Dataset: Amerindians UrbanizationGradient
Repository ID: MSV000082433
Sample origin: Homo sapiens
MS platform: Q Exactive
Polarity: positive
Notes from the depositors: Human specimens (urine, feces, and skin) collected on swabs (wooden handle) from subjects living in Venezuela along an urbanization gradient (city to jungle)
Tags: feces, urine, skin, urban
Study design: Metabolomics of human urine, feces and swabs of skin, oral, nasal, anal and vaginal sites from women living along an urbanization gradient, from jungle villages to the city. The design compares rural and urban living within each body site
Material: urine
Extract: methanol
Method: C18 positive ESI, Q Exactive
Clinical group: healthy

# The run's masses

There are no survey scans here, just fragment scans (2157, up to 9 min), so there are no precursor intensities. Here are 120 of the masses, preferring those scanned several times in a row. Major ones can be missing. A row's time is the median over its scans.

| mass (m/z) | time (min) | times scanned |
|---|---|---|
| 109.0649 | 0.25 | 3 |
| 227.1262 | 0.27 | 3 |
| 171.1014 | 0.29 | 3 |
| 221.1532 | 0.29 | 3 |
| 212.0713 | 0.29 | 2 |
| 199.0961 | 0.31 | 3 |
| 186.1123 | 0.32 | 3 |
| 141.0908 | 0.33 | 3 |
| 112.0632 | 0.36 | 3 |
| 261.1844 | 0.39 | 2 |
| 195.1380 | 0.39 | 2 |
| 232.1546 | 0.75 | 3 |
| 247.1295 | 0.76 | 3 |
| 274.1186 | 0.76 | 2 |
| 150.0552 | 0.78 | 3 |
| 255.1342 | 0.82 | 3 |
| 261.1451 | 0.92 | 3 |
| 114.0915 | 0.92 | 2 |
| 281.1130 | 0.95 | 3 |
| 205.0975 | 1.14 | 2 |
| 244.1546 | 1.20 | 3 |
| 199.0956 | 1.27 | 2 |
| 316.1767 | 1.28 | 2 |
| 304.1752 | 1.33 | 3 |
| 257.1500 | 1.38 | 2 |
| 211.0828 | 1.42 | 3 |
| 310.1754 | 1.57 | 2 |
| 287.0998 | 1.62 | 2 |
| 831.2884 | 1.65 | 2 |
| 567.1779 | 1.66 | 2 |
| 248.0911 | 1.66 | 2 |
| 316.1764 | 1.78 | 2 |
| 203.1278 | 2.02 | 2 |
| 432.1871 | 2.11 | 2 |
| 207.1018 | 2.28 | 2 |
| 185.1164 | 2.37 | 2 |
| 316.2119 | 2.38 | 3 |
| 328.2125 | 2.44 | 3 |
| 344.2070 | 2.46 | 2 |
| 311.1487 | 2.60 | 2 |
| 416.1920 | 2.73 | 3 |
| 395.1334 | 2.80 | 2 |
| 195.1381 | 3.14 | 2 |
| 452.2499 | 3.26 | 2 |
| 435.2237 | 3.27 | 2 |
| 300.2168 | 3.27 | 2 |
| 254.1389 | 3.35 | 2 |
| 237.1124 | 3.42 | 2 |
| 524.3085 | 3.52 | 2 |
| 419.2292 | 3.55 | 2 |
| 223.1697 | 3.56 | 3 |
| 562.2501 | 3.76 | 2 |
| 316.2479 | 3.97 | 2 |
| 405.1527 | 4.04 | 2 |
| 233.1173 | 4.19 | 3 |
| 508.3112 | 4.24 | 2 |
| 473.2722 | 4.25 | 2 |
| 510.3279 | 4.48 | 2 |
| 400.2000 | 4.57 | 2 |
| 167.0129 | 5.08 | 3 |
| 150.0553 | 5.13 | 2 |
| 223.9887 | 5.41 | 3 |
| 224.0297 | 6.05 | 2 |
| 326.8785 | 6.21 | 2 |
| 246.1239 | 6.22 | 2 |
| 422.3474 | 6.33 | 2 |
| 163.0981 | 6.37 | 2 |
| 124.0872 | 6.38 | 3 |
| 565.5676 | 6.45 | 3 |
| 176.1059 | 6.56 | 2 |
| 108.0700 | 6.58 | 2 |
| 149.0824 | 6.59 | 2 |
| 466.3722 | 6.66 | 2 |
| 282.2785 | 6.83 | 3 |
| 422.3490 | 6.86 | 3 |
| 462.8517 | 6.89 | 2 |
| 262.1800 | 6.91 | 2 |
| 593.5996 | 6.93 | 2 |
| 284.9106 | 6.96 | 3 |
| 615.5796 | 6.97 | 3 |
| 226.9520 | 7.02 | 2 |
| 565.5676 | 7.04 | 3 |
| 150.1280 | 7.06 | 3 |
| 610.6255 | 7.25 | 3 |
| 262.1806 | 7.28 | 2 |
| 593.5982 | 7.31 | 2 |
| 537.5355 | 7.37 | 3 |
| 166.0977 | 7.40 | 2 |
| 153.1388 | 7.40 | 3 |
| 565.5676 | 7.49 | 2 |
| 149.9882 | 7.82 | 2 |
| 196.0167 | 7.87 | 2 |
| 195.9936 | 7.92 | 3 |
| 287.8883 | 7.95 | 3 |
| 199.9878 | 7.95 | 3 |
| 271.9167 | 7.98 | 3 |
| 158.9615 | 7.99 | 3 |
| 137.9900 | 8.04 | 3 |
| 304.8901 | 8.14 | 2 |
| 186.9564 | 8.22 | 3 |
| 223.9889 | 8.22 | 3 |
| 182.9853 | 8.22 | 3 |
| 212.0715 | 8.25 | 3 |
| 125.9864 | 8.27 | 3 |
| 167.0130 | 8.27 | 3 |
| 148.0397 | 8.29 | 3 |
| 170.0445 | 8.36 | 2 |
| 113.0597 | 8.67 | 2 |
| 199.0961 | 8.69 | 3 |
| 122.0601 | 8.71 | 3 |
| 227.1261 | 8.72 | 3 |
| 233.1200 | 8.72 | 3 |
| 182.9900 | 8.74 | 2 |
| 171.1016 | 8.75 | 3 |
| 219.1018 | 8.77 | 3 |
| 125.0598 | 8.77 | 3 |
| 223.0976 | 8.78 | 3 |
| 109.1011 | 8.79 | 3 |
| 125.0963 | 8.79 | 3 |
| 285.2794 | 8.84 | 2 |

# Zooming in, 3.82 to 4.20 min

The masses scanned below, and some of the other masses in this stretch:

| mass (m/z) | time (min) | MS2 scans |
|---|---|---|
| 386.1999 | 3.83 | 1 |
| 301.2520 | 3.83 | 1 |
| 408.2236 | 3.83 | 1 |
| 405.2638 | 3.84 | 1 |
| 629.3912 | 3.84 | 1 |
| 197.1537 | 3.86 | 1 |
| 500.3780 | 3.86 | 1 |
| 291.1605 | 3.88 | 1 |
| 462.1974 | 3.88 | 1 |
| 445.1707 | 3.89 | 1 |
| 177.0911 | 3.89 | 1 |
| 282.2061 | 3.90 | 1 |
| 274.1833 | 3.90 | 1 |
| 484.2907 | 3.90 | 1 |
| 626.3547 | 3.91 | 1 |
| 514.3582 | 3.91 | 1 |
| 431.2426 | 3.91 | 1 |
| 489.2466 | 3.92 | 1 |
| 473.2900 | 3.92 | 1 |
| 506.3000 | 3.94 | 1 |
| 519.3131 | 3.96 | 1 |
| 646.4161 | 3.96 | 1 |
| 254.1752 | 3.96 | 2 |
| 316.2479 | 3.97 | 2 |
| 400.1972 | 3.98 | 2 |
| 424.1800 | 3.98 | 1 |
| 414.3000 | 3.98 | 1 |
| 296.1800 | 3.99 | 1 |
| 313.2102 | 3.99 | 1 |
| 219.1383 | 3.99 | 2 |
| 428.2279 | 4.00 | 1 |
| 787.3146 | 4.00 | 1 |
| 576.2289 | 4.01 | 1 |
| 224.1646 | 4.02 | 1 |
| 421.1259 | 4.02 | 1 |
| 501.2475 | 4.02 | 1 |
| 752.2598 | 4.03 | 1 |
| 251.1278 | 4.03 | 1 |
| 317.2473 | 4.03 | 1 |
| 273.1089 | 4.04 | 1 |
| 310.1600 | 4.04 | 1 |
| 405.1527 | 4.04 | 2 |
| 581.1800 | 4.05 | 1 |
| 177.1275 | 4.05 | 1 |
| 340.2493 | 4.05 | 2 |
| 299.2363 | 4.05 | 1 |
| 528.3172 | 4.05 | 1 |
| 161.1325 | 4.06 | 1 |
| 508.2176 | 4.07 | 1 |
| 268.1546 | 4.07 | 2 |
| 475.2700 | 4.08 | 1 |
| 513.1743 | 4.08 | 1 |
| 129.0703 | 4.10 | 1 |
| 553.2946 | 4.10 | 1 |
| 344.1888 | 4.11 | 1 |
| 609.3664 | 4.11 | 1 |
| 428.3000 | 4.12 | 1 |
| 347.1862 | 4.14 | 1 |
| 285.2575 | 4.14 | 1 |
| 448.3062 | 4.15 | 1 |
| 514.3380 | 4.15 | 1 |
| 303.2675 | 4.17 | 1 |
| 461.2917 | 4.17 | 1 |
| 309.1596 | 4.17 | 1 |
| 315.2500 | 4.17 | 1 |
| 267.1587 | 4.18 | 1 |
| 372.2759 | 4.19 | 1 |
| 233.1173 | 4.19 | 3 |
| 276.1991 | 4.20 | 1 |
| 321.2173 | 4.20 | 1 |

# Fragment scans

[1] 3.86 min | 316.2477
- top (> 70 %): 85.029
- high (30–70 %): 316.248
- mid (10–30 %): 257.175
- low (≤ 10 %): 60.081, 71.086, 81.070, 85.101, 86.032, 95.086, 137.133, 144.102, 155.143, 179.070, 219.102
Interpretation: Lipid CAR 10:0 (C17H33NO4, [M+H]+), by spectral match.
Peak assignments: 316.248 = C17H34NO4+ precursor; 257.175 = C14H25O4+; 155.143 = C10H19O+; 144.102 = C7H14NO2+; 95.086 = C7H11+; 85.101 = C6H13+; 85.029 = C4H5O2+; 81.070 = C6H9+; 71.086 = C5H11+; 60.081 = C3H10N+

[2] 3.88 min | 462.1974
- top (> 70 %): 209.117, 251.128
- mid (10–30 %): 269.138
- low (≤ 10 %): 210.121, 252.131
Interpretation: Ion C20H32NO11+, likely [M+NH4]+ of C20H28O11; structure open. Confidence 0.99.
Peak assignments: 269.138 = C14H21O5+; 251.128 = C14H19O4+; 209.117 = C12H17O3+

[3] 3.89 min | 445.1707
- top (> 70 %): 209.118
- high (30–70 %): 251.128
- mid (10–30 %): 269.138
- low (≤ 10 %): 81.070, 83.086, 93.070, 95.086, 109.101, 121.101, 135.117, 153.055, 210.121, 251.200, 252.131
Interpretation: Appears at about the same time as scan 2, and together they fit one molecule, C20H28O11, as [M+NH4]+ there and [M+H]+ here. The ion is then C20H29O11+.
Peak assignments: 269.138 = C14H21O5+; 251.128 = C14H19O4+; 209.118 = C12H17O3+
Chance of each structure for C20H28O11 [M+H]+: 11% CCCCCc1oc(CCC(=O)OC2OC(C(=O)O)C(O)C(O)C2O)c(C(=O)O)c1C (in silico); 89% something else

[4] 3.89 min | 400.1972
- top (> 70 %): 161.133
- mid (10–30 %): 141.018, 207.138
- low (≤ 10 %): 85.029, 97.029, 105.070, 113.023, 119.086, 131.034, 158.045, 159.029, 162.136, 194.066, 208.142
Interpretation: [M+NH4]+ of C19H26O8; probably CC(C)Cc1ccc(C(C)C(=O)OC2OC(C(=O)O)C(O)C(O)C2O)cc1 or a near isomer. Confidence 0.71. Class: Organooxygen compounds.
Peak assignments: 207.138 = C13H19O2+; 161.133 = C12H17+; 141.018 = C6H5O4+; 85.029 = C4H5O2+

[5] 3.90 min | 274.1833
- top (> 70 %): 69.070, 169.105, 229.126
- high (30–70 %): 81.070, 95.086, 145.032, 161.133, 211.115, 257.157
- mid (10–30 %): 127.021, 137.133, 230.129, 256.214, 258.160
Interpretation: The ion is C14H28NO2S+. Confidence 0.93.
Peak assignments: 257.157 = C14H25O2S+; 229.126 = C12H21O2S+; 211.115 = C12H19OS+; 169.105 = C10H17S+; 161.133 = C12H17+; 145.032 = C6H9O2S+; 137.133 = C10H17+; 127.021 = C6H7OS+; 95.086 = C7H11+; 81.070 = C6H9+; 69.070 = C5H9+

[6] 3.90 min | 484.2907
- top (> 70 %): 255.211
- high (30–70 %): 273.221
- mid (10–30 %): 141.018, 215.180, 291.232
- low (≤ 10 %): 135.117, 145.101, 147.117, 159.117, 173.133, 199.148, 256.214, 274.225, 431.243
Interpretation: [M+NH4]+ of C25H38O8; probably Androsterone glucuronide, CC12CCC3C(CCC4CC(OC5OC(C(=O)O)C(O)C(O)C5O)CCC43C)C1CCC2=O or a near isomer. Confidence 0.75. Class: Steroids and steroid derivatives.
Peak assignments: 431.243 = C25H35O6+; 291.232 = C19H31O2+; 273.221 = C19H29O+; 255.211 = C19H27+; 215.180 = C16H23+; 199.148 = C15H19+; 173.133 = C13H17+; 159.117 = C12H15+; 147.117 = C11H15+; 145.101 = C11H13+; 141.018 = C6H5O4+; 135.117 = C10H15+

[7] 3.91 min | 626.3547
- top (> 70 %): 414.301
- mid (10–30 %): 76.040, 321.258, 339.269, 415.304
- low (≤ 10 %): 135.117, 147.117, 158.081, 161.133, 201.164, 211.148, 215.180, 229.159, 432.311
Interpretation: Ion C32H52NO11+, likely [M+H]+ of C32H51NO11; structure open. Confidence 0.97. Class: Steroids and steroid derivatives.
Peak assignments: 432.311 = C26H42NO4+; 414.301 = C26H40NO3+; 339.269 = C24H35O+; 321.258 = C24H33+; 229.159 = C16H21O+; 215.180 = C16H23+; 211.148 = C16H19+; 201.164 = C15H21+; 161.133 = C12H17+; 158.081 = C7H12NO3+; 147.117 = C11H15+; 135.117 = C10H15+; 76.040 = C2H6NO2+
Chance of each structure for C32H51NO11 [M+H]+: 17% Glycochenodeoxycholic acid 3-glucuronide, CC(CCC(=O)NCC(=O)O)C1CCC2C3C(O)CC4CC(OC5OC(C(=O)O)C(O)C(O)C5O)CCC4(C)C3CCC12C; 12% CC(CCC(=O)NCC(=O)O)C1CCC2C3CCC4CC(OC5OC(C(=O)O)C(O)C(O)C5O)CCC4(C)C3CC(O)C12C (in silico); 71% something else

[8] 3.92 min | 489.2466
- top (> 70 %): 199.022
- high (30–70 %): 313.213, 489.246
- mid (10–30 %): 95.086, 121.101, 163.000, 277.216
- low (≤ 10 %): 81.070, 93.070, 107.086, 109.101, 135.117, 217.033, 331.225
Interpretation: Appears at about the same time as scan 6, and the two masses fit one molecule, C25H38O8, as [M+NH4]+ there and [M+Na]+ here. Androsterone glucuronide, CC12CCC3C(CCC4CC(OC5OC(C(=O)O)C(O)C(O)C5O)CCC43C)C1CCC2=O or a close isomer (C25H38O8, [M+Na]+). Confidence 0.97.
Peak assignments: 489.246 = C25H38NaO8+ precursor; 331.225 = C19H32NaO3+; 313.213 = C19H30NaO2+; 277.216 = C18H29O2+; 217.033 = C6H10NaO7+; 199.022 = C6H8NaO6+; 163.000 = C6H4NaO4+; 135.117 = C10H15+; 121.101 = C9H13+; 109.101 = C8H13+; 107.086 = C8H11+; 95.086 = C7H11+; 93.070 = C7H9+; 81.070 = C6H9+
Chance of each structure for C25H38O8 [M+Na]+: 48% Androsterone glucuronide, CC12CCC3C(CCC4CC(OC5OC(C(=O)O)C(O)C(O)C5O)CCC43C)C1CCC2=O; 5% 5alpha-dihydrotestosterone 17-O-(beta-glucuronate), CC12CCC(=O)CC1CCC1C2CCC2(C)C(OC3OC(C(=O)O)C(O)C(O)C3O)CCC12; 47% something else

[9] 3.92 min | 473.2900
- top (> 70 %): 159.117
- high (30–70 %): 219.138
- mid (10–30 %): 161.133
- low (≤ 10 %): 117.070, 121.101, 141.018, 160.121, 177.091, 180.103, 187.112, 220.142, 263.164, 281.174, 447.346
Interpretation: Best ion formula, uncertain: C28H41O6+. Confidence 0.70.
Peak assignments: 219.138 = C14H19O2+; 177.091 = C11H13O2+; 161.133 = C12H17+; 159.117 = C12H15+

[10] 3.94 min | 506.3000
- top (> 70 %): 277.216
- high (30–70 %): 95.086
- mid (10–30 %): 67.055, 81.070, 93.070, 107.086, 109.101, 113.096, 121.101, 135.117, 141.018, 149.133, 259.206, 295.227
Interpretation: Ion C24H44NO10+, likely [M+NH4]+ of C24H40O10; structure open. Confidence 0.95.
Peak assignments: 295.227 = C18H31O3+; 277.216 = C18H29O2+; 259.206 = C18H27O+; 149.133 = C11H17+; 141.018 = C6H5O4+; 135.117 = C10H15+; 121.101 = C9H13+; 113.096 = C7H13O+; 109.101 = C8H13+; 107.086 = C8H11+; 95.086 = C7H11+; 93.070 = C7H9+; 81.070 = C6H9+; 67.055 = C5H7+

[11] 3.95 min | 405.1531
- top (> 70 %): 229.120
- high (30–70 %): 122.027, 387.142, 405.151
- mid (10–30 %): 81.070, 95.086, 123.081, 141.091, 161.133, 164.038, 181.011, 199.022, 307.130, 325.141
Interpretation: Appears at about the same time as scan 4, and together they fit one molecule, C19H26O8, as [M+NH4]+ there and [M+Na]+ here. So this ion is probably C19H26NaO8+.
Peak assignments: 405.151 = C19H26NaO8+ precursor; 387.142 = C19H24NaO7+; 325.141 = C18H22NaO4+; 229.120 = C13H18NaO2+; 199.022 = C6H8NaO6+; 181.011 = C6H6NaO5+; 161.133 = C12H17+; 141.091 = C8H13O2+; 123.081 = C8H11O+; 95.086 = C7H11+; 81.070 = C6H9+

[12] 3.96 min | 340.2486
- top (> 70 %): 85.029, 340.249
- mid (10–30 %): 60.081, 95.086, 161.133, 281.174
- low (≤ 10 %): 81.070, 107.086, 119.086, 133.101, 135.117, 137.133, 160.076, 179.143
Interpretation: Level 3: CAR 12:2 | C19H33NO4 | [M+H]+. The chain is known only by its carbons and double bonds.
Peak assignments: 340.249 = C19H34NO4+ precursor; 281.174 = C16H25O4+; 179.143 = C12H19O+; 161.133 = C12H17+; 160.076 = C10H10NO+; 137.133 = C10H17+; 135.117 = C10H15+; 133.101 = C10H13+; 119.086 = C9H11+; 107.086 = C8H11+; 95.086 = C7H11+; 85.029 = C4H5O2+; 81.070 = C6H9+; 60.081 = C3H10N+

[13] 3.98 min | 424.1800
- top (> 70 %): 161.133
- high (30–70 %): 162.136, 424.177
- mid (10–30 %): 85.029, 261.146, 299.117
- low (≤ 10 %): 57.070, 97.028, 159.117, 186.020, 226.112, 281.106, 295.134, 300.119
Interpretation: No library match. Formula: undetermined. Small ions: 161.133 C12H17+, 159.117 C12H15+, 85.029 C4H5O2+, 57.070 C4H9+.

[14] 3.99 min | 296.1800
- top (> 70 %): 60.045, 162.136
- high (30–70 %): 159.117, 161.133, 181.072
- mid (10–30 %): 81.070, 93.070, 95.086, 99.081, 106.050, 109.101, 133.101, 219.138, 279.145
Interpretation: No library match. Formula: undetermined. Small ions: 161.133 C12H17+, 159.117 C12H15+, 133.101 C10H13+, 109.101 C8H13+, 106.050 C3H8NO3+, 95.086 C7H11+, 93.070 C7H9+, 81.070 C6H9+, 60.045 C2H6NO+.

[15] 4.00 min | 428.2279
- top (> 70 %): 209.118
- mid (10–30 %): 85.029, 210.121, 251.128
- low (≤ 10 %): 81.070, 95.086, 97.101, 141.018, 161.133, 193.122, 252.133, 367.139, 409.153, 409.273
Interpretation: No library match. Formula: undetermined. Small ions: 161.133 C12H17+, 97.101 C7H13+, 95.086 C7H11+, 85.029 C4H5O2+, 81.070 C6H9+.

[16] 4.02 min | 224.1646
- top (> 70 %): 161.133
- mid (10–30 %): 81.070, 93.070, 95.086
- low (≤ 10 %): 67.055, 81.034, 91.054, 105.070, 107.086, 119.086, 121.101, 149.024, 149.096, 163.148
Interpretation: The ion is C13H22NO2+. Confidence 1.00.
Peak assignments: 163.148 = C12H19+; 161.133 = C12H17+; 149.096 = C10H13O+; 121.101 = C9H13+; 119.086 = C9H11+; 107.086 = C8H11+; 105.070 = C8H9+; 95.086 = C7H11+; 93.070 = C7H9+; 91.054 = C7H7+; 81.070 = C6H9+; 81.034 = C5H5O+; 67.055 = C5H7+

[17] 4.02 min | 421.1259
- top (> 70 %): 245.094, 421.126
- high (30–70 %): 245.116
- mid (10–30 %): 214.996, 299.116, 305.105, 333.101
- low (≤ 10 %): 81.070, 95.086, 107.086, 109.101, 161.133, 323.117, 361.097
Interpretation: Elutes with scan 4, and the two masses fit one molecule, C19H26O8, as [M+NH4]+ there and [M+K]+ here. [M+K]+ of C19H26O8; a weak lead is CC(C)Cc1ccc(C(C)C(=O)OC2OC(C(=O)O)C(O)C(O)C2O)cc1 or something close to it. This ion alone may not settle the call. Confidence 0.54.
Peak assignments: 421.126 = C19H26KO8+ precursor; 245.094 = C13H18KO2+; 214.996 = C6H8KO6+; 161.133 = C12H17+; 109.101 = C8H13+; 107.086 = C8H11+; 95.086 = C7H11+; 81.070 = C6H9+

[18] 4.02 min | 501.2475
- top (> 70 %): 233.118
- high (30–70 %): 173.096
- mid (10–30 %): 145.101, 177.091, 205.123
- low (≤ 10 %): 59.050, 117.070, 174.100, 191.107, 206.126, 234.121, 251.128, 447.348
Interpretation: Best ion formula, uncertain: C28H37O8+. Confidence 0.51.
Peak assignments: 233.118 = C14H17O3+; 205.123 = C13H17O2+; 191.107 = C12H15O2+; 177.091 = C11H13O2+; 173.096 = C12H13O+; 145.101 = C11H13+

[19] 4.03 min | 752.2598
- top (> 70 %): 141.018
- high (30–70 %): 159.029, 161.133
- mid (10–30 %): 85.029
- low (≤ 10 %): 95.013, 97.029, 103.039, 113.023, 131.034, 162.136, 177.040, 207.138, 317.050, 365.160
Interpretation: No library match. Formula: undetermined. Small ions: 161.133 C12H17+, 113.023 C5H5O3+, 85.029 C4H5O2+.

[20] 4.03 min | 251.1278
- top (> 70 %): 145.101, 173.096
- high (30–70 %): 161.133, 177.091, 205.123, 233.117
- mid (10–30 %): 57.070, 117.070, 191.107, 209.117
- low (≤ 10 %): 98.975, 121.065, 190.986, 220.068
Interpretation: The ion is C14H19O4+. Confidence 1.00.
Peak assignments: 233.117 = C14H17O3+; 209.117 = C12H17O3+; 205.123 = C13H17O2+; 191.107 = C12H15O2+; 177.091 = C11H13O2+; 173.096 = C12H13O+; 161.133 = C12H17+; 145.101 = C11H13+; 121.065 = C8H9O+; 117.070 = C9H9+; 57.070 = C4H9+

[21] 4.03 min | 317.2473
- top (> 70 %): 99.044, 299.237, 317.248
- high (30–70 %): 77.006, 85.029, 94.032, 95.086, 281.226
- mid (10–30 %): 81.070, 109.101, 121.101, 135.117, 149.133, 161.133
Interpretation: The ion is C21H33O2+. Confidence 1.00.
Peak assignments: 317.248 = C21H33O2+ precursor; 299.237 = C21H31O+; 281.226 = C21H29+; 161.133 = C12H17+; 149.133 = C11H17+; 135.117 = C10H15+; 121.101 = C9H13+; 109.101 = C8H13+; 99.044 = C5H7O2+; 95.086 = C7H11+; 85.029 = C4H5O2+; 81.070 = C6H9+

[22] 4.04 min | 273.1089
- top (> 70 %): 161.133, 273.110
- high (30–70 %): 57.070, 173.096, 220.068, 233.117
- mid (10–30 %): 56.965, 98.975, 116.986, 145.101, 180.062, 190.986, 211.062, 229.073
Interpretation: Ion C14H18NaO4+, likely [M+Na]+ of C14H18O4; structure open. This ion alone may not settle the call. Confidence 0.73.
Peak assignments: 273.110 = C14H18NaO4+ precursor; 233.117 = C14H17O3+; 173.096 = C12H13O+; 161.133 = C12H17+; 145.101 = C11H13+; 57.070 = C4H9+

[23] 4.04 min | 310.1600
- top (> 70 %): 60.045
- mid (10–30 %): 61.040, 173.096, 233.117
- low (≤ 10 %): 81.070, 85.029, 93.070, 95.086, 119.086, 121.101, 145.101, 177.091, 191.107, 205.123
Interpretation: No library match. Formula: undetermined. Small ions: 145.101 C11H13+, 85.029 C4H5O2+, 60.045 C2H6NO+.

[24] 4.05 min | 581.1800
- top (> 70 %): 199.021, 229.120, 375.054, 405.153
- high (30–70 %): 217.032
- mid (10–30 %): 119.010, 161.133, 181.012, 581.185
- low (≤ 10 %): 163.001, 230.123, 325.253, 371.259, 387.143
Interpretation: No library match. Tentative formulas, best first: C20H34N2NaO16+ 0.26. Small ions: 161.133 C12H17+.

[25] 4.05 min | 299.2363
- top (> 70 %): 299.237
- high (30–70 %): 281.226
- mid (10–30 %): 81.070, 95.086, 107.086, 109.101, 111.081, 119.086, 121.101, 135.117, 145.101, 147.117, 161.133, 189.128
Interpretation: The ion is C21H31O+. Confidence 1.00. Class: Steroids and steroid derivatives.
Peak assignments: 299.237 = C21H31O+ precursor; 281.226 = C21H29+; 189.128 = C13H17O+; 161.133 = C12H17+; 147.117 = C11H15+; 145.101 = C11H13+; 135.117 = C10H15+; 121.101 = C9H13+; 119.086 = C9H11+; 111.081 = C7H11O+; 109.101 = C8H13+; 107.086 = C8H11+; 95.086 = C7H11+; 81.070 = C6H9+

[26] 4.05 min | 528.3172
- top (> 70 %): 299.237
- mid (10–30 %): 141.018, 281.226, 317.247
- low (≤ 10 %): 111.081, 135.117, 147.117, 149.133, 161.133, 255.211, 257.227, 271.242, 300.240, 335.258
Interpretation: Ion C27H46NO9+, likely [M+NH4]+ of C27H42O9; structure open. Confidence 0.96. Class: Steroids and steroid derivatives.
Peak assignments: 335.258 = C21H35O3+; 317.247 = C21H33O2+; 299.237 = C21H31O+; 281.226 = C21H29+; 271.242 = C20H31+; 257.227 = C19H29+; 255.211 = C19H27+; 161.133 = C12H17+; 147.117 = C11H15+; 141.018 = C6H5O4+; 135.117 = C10H15+; 111.081 = C7H11O+

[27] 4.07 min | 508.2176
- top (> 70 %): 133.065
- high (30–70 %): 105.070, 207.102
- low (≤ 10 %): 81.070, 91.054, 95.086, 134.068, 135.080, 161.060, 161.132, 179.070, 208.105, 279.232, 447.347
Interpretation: Ion C25H34NO10+, likely [M+NH4]+ of C25H30O10; structure open. This ion alone may not settle the call. Confidence 0.90.
Peak assignments: 207.102 = C12H15O3+; 133.065 = C9H9O+; 105.070 = C8H9+; 91.054 = C7H7+

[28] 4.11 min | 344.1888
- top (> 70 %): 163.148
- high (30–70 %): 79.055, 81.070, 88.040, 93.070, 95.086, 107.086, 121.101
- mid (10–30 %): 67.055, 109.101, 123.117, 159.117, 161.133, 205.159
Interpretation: Best ion formula, uncertain: C17H30NO4S+. Confidence 0.88.
Peak assignments: 205.159 = C14H21O+; 163.148 = C12H19+; 161.133 = C12H17+; 159.117 = C12H15+; 123.117 = C9H15+; 121.101 = C9H13+; 109.101 = C8H13+; 107.086 = C8H11+; 95.086 = C7H11+; 93.070 = C7H9+; 88.040 = C3H6NO2+; 81.070 = C6H9+; 79.055 = C6H7+; 67.055 = C5H7+

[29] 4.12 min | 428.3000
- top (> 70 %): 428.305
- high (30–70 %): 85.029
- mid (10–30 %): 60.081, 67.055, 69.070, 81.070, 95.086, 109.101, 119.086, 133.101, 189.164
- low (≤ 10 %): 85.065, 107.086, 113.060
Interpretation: Fragments are those of a acylcarnitine. Mass fits CAR 16:2;O2, C23H41NO6, as [M+H]+.
Peak assignments: 428.305 = C23H42NO6+ precursor; 189.164 = C14H21+; 133.101 = C10H13+; 119.086 = C9H11+; 113.060 = C6H9O2+; 109.101 = C8H13+; 107.086 = C8H11+; 95.086 = C7H11+; 85.065 = C5H9O+; 85.029 = C4H5O2+; 81.070 = C6H9+; 69.070 = C5H9+; 67.055 = C5H7+; 60.081 = C3H10N+

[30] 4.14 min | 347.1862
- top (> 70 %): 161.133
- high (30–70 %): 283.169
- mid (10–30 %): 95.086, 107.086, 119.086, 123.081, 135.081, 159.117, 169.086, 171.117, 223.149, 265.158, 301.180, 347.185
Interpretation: The ion is C20H27O5+. Confidence 1.00.
Peak assignments: 347.185 = C20H27O5+ precursor; 301.180 = C19H25O3+; 283.169 = C19H23O2+; 265.158 = C19H21O+; 223.149 = C17H19+; 171.117 = C13H15+; 169.086 = C9H13O3+; 161.133 = C12H17+; 159.117 = C12H15+; 135.081 = C9H11O+; 123.081 = C8H11O+; 119.086 = C9H11+; 107.086 = C8H11+; 95.086 = C7H11+

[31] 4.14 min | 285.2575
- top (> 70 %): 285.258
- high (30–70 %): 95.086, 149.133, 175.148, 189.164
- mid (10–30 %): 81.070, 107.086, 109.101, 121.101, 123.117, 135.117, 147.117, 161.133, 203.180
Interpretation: The ion is C21H33+. Confidence 1.00.
Peak assignments: 285.258 = C21H33+ precursor; 203.180 = C15H23+; 189.164 = C14H21+; 175.148 = C13H19+; 161.133 = C12H17+; 149.133 = C11H17+; 147.117 = C11H15+; 135.117 = C10H15+; 123.117 = C9H15+; 121.101 = C9H13+; 109.101 = C8H13+; 107.086 = C8H11+; 95.086 = C7H11+; 81.070 = C6H9+

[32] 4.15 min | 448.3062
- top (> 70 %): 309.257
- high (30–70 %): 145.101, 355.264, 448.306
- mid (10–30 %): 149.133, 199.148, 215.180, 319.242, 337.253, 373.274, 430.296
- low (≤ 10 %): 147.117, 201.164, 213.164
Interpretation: The ion is C26H42NO5+. Confidence 1.00. Class: Steroids and steroid derivatives.
Peak assignments: 448.306 = C26H42NO5+ precursor; 430.296 = C26H40NO4+; 373.274 = C24H37O3+; 355.264 = C24H35O2+; 337.253 = C24H33O+; 319.242 = C24H31+; 309.257 = C23H33+; 215.180 = C16H23+; 213.164 = C16H21+; 201.164 = C15H21+; 199.148 = C15H19+; 149.133 = C11H17+; 147.117 = C11H15+; 145.101 = C11H13+

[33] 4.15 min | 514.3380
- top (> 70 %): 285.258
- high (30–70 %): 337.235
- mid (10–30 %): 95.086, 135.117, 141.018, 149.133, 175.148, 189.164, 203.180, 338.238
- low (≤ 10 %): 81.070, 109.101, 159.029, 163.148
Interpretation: [M+NH4]+ of C27H44O8; a weak lead is Pregnanediol glucuronide, CC(O)C1CCC2C3CCC4CC(OC5OC(C(=O)O)C(O)C(O)C5O)CCC4(C)C3CCC12C or something close to it. Confidence 0.58. Class: Steroids and steroid derivatives.
Peak assignments: 285.258 = C21H33+; 203.180 = C15H23+; 189.164 = C14H21+; 175.148 = C13H19+; 163.148 = C12H19+; 159.029 = C6H7O5+; 149.133 = C11H17+; 141.018 = C6H5O4+; 135.117 = C10H15+; 109.101 = C8H13+; 95.086 = C7H11+; 81.070 = C6H9+

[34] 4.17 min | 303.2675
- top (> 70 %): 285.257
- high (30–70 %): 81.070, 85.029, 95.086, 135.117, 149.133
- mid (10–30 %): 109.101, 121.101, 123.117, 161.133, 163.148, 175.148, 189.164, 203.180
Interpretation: The ion is C21H35O+. Confidence 1.00.
Peak assignments: 285.257 = C21H33+; 203.180 = C15H23+; 189.164 = C14H21+; 175.148 = C13H19+; 163.148 = C12H19+; 161.133 = C12H17+; 149.133 = C11H17+; 135.117 = C10H15+; 123.117 = C9H15+; 121.101 = C9H13+; 109.101 = C8H13+; 95.086 = C7H11+; 81.070 = C6H9+
Chance of each structure: 11% pregnanediol, CC(O)C1CCC2C3CCC4CC(O)CCC4(C)C3CCC12C as [M+H-H2O]+; 8% 5alpha-Pregnan-20-one, CC(=O)C1CCC2C3CCC4CCCCC4(C)C3CCC12C as [M+H]+; 6% CC12CCCCC1=CCC1C2CCC2(C)C(CCO)CCC12 as [M+H]+; 4% 3beta-Hydroxypregn-5-ene, CCC1CCC2C3CC=C4CC(O)CCC4(C)C3CCC12C as [M+H]+; 71% something else

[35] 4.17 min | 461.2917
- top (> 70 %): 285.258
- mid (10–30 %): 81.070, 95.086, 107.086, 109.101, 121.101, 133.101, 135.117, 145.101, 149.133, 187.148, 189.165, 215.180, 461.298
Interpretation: Elutes with scan 33, and together they fit one molecule, C27H44O8, as [M+NH4]+ there and [M+H-2H2O]+ here. That would make the ion C27H41O6+.
Peak assignments: 285.258 = C21H33+; 215.180 = C16H23+; 189.165 = C14H21+; 187.148 = C14H19+; 149.133 = C11H17+; 145.101 = C11H13+; 135.117 = C10H15+; 133.101 = C10H13+; 121.101 = C9H13+; 109.101 = C8H13+; 107.086 = C8H11+; 95.086 = C7H11+; 81.070 = C6H9+
Chance of each structure for C27H44O8 [M+H-2H2O]+: 27% Pregnanediol glucuronide, CC(O)C1CCC2C3CCC4CC(OC5OC(C(=O)O)C(O)C(O)C5O)CCC4(C)C3CCC12C; 73% something else

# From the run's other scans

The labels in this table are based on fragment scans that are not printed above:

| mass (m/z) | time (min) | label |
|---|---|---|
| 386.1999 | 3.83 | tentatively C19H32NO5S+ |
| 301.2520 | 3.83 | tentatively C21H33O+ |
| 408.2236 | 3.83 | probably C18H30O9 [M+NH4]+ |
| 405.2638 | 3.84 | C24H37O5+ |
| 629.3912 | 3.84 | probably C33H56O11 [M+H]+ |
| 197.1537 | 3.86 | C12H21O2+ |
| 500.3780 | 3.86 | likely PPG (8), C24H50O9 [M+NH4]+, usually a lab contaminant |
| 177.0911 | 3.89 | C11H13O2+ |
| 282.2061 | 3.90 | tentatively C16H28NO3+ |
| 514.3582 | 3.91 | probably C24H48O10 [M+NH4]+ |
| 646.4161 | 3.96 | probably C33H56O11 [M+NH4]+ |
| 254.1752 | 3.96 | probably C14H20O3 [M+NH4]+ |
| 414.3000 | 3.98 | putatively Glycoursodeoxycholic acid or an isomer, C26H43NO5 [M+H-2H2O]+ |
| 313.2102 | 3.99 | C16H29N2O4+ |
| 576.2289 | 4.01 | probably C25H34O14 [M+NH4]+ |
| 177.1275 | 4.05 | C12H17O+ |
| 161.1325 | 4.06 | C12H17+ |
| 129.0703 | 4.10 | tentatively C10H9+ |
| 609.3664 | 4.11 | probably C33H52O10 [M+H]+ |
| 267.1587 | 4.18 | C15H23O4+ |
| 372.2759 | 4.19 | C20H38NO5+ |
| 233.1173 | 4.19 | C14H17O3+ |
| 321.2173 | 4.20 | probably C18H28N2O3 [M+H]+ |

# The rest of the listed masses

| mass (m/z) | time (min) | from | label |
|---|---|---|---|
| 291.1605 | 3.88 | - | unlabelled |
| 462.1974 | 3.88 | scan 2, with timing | probably [M+NH4]+ of the molecule that gives 445.1707 (C20H28O11) |
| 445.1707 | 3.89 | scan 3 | probably C20H28O11 [M+H]+ |
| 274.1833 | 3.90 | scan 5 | C14H28NO2S+ |
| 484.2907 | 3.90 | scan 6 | likely Androsterone glucuronide or an isomer, C25H38O8 [M+NH4]+ |
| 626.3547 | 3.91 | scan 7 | probably C32H51NO11 [M+H]+ |
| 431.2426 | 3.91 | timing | probably [M+H-2H2O]+ of the molecule that gives 484.2907 (likely Androsterone glucuronide or an isomer) |
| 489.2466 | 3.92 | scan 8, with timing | probably [M+Na]+ of the molecule that gives 484.2907 (likely Androsterone glucuronide or an isomer) |
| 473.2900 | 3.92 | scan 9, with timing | probably [2M+H]+ of the molecule that gives 254.1752 (C14H20O3) |
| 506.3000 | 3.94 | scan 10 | probably C24H40O10 [M+NH4]+ |
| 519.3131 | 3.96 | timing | probably [M+Na]+ of the molecule that gives 514.3582 (C24H48O10) |
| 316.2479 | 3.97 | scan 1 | putatively CAR 10:0, C17H33NO4 [M+H]+ |
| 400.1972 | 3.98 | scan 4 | likely CC(C)Cc1ccc(C(C)C(=O)OC2OC(C(=O)O)C(O)C(O)C2O)cc1 or an isomer, C19H26O8 [M+NH4]+ |
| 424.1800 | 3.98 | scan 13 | unlabelled |
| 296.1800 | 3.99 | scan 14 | unlabelled |
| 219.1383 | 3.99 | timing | probably [M+H-H2O]+ of the molecule that gives 254.1752 (C14H20O3) |
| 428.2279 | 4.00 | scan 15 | unlabelled |
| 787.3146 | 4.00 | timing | probably [2M+Na]+ of the molecule that gives 400.1972 (C19H26O8) |
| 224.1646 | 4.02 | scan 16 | C13H22NO2+ |
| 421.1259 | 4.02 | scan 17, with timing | probably [M+K]+ of the molecule that gives 400.1972 (C19H26O8) |
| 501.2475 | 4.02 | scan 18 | tentatively C28H37O8+ |
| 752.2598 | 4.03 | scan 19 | unlabelled |
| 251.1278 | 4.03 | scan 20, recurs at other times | C14H19O4+ (perhaps background, or a peak's tail) |
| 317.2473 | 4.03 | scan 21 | C21H33O2+ |
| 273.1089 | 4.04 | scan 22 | probably C14H18O4 [M+Na]+ |
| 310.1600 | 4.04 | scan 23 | unlabelled |
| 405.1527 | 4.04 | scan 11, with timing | probably [M+Na]+ of the molecule that gives 400.1972 (C19H26O8) |
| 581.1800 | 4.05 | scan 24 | unlabelled |
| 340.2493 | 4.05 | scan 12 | CAR 12:2, C19H33NO4 [M+H]+ |
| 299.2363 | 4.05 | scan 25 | C21H31O+ |
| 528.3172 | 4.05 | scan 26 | probably C27H42O9 [M+NH4]+ |
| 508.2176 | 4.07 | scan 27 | probably C25H30O10 [M+NH4]+ |
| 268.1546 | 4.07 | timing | probably [M+NH4]+ of the molecule that gives 273.1089 (C14H18O4) |
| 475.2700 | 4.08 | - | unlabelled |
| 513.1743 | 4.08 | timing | probably [M+Na]+ of the molecule that gives 508.2176 (C25H30O10) |
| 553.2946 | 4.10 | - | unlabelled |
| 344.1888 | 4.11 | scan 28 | tentatively C17H30NO4S+ |
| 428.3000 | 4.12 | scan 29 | CAR 16:2;O2, C23H41NO6 [M+H]+ |
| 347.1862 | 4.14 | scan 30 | C20H27O5+ |
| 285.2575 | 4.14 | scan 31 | C21H33+ |
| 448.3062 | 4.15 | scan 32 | C26H42NO5+ |
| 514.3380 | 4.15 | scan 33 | tentatively Pregnanediol glucuronide or an isomer, C27H44O8 [M+NH4]+ |
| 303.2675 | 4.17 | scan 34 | C21H35O+ |
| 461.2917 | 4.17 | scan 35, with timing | probably [M+H-2H2O]+ of the molecule that gives 514.3380 (tentatively Pregnanediol glucuronide or an isomer) |
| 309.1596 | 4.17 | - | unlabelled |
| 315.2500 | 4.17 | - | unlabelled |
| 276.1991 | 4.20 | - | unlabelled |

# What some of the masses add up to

- At 3.89 min, 2 masses probably come from one molecule, C20H28O11: 445.1707 [M+H]+ and 462.1974 [M+NH4]+.
- At 3.90 min, 3 masses probably come from one molecule, likely Androsterone glucuronide or an isomer (C25H38O8): 484.2907 [M+NH4]+, 489.2466 [M+Na]+ and 431.2426 [M+H-2H2O]+.
- At 3.91 min, 2 masses probably come from one molecule, C24H48O10: 514.3582 [M+NH4]+ and 519.3131 [M+Na]+.
- At 3.96 min, 3 masses probably come from one molecule, C14H20O3: 254.1752 [M+NH4]+, 219.1383 [M+H-H2O]+ and 473.2900 [2M+H]+.
- At 3.98 min, 4 masses probably come from one molecule, likely CC(C)Cc1ccc(C(C)C(=O)OC2OC(C(=O)O)C(O)C(O)C2O)cc1 or an isomer (C19H26O8): 400.1972 [M+NH4]+, 405.1527 [M+Na]+, 421.1259 [M+K]+ and 787.3146 [2M+Na]+.
- At 4.04 min, 2 masses probably come from one molecule, C14H18O4: 273.1089 [M+Na]+ and 268.1546 [M+NH4]+.
- At 4.07 min, 2 masses probably come from one molecule, C25H30O10: 508.2176 [M+NH4]+ and 513.1743 [M+Na]+.
- At 4.15 min, 2 masses probably come from one molecule, tentatively Pregnanediol glucuronide or an isomer (C27H44O8): 514.3380 [M+NH4]+ and 461.2917 [M+H-2H2O]+.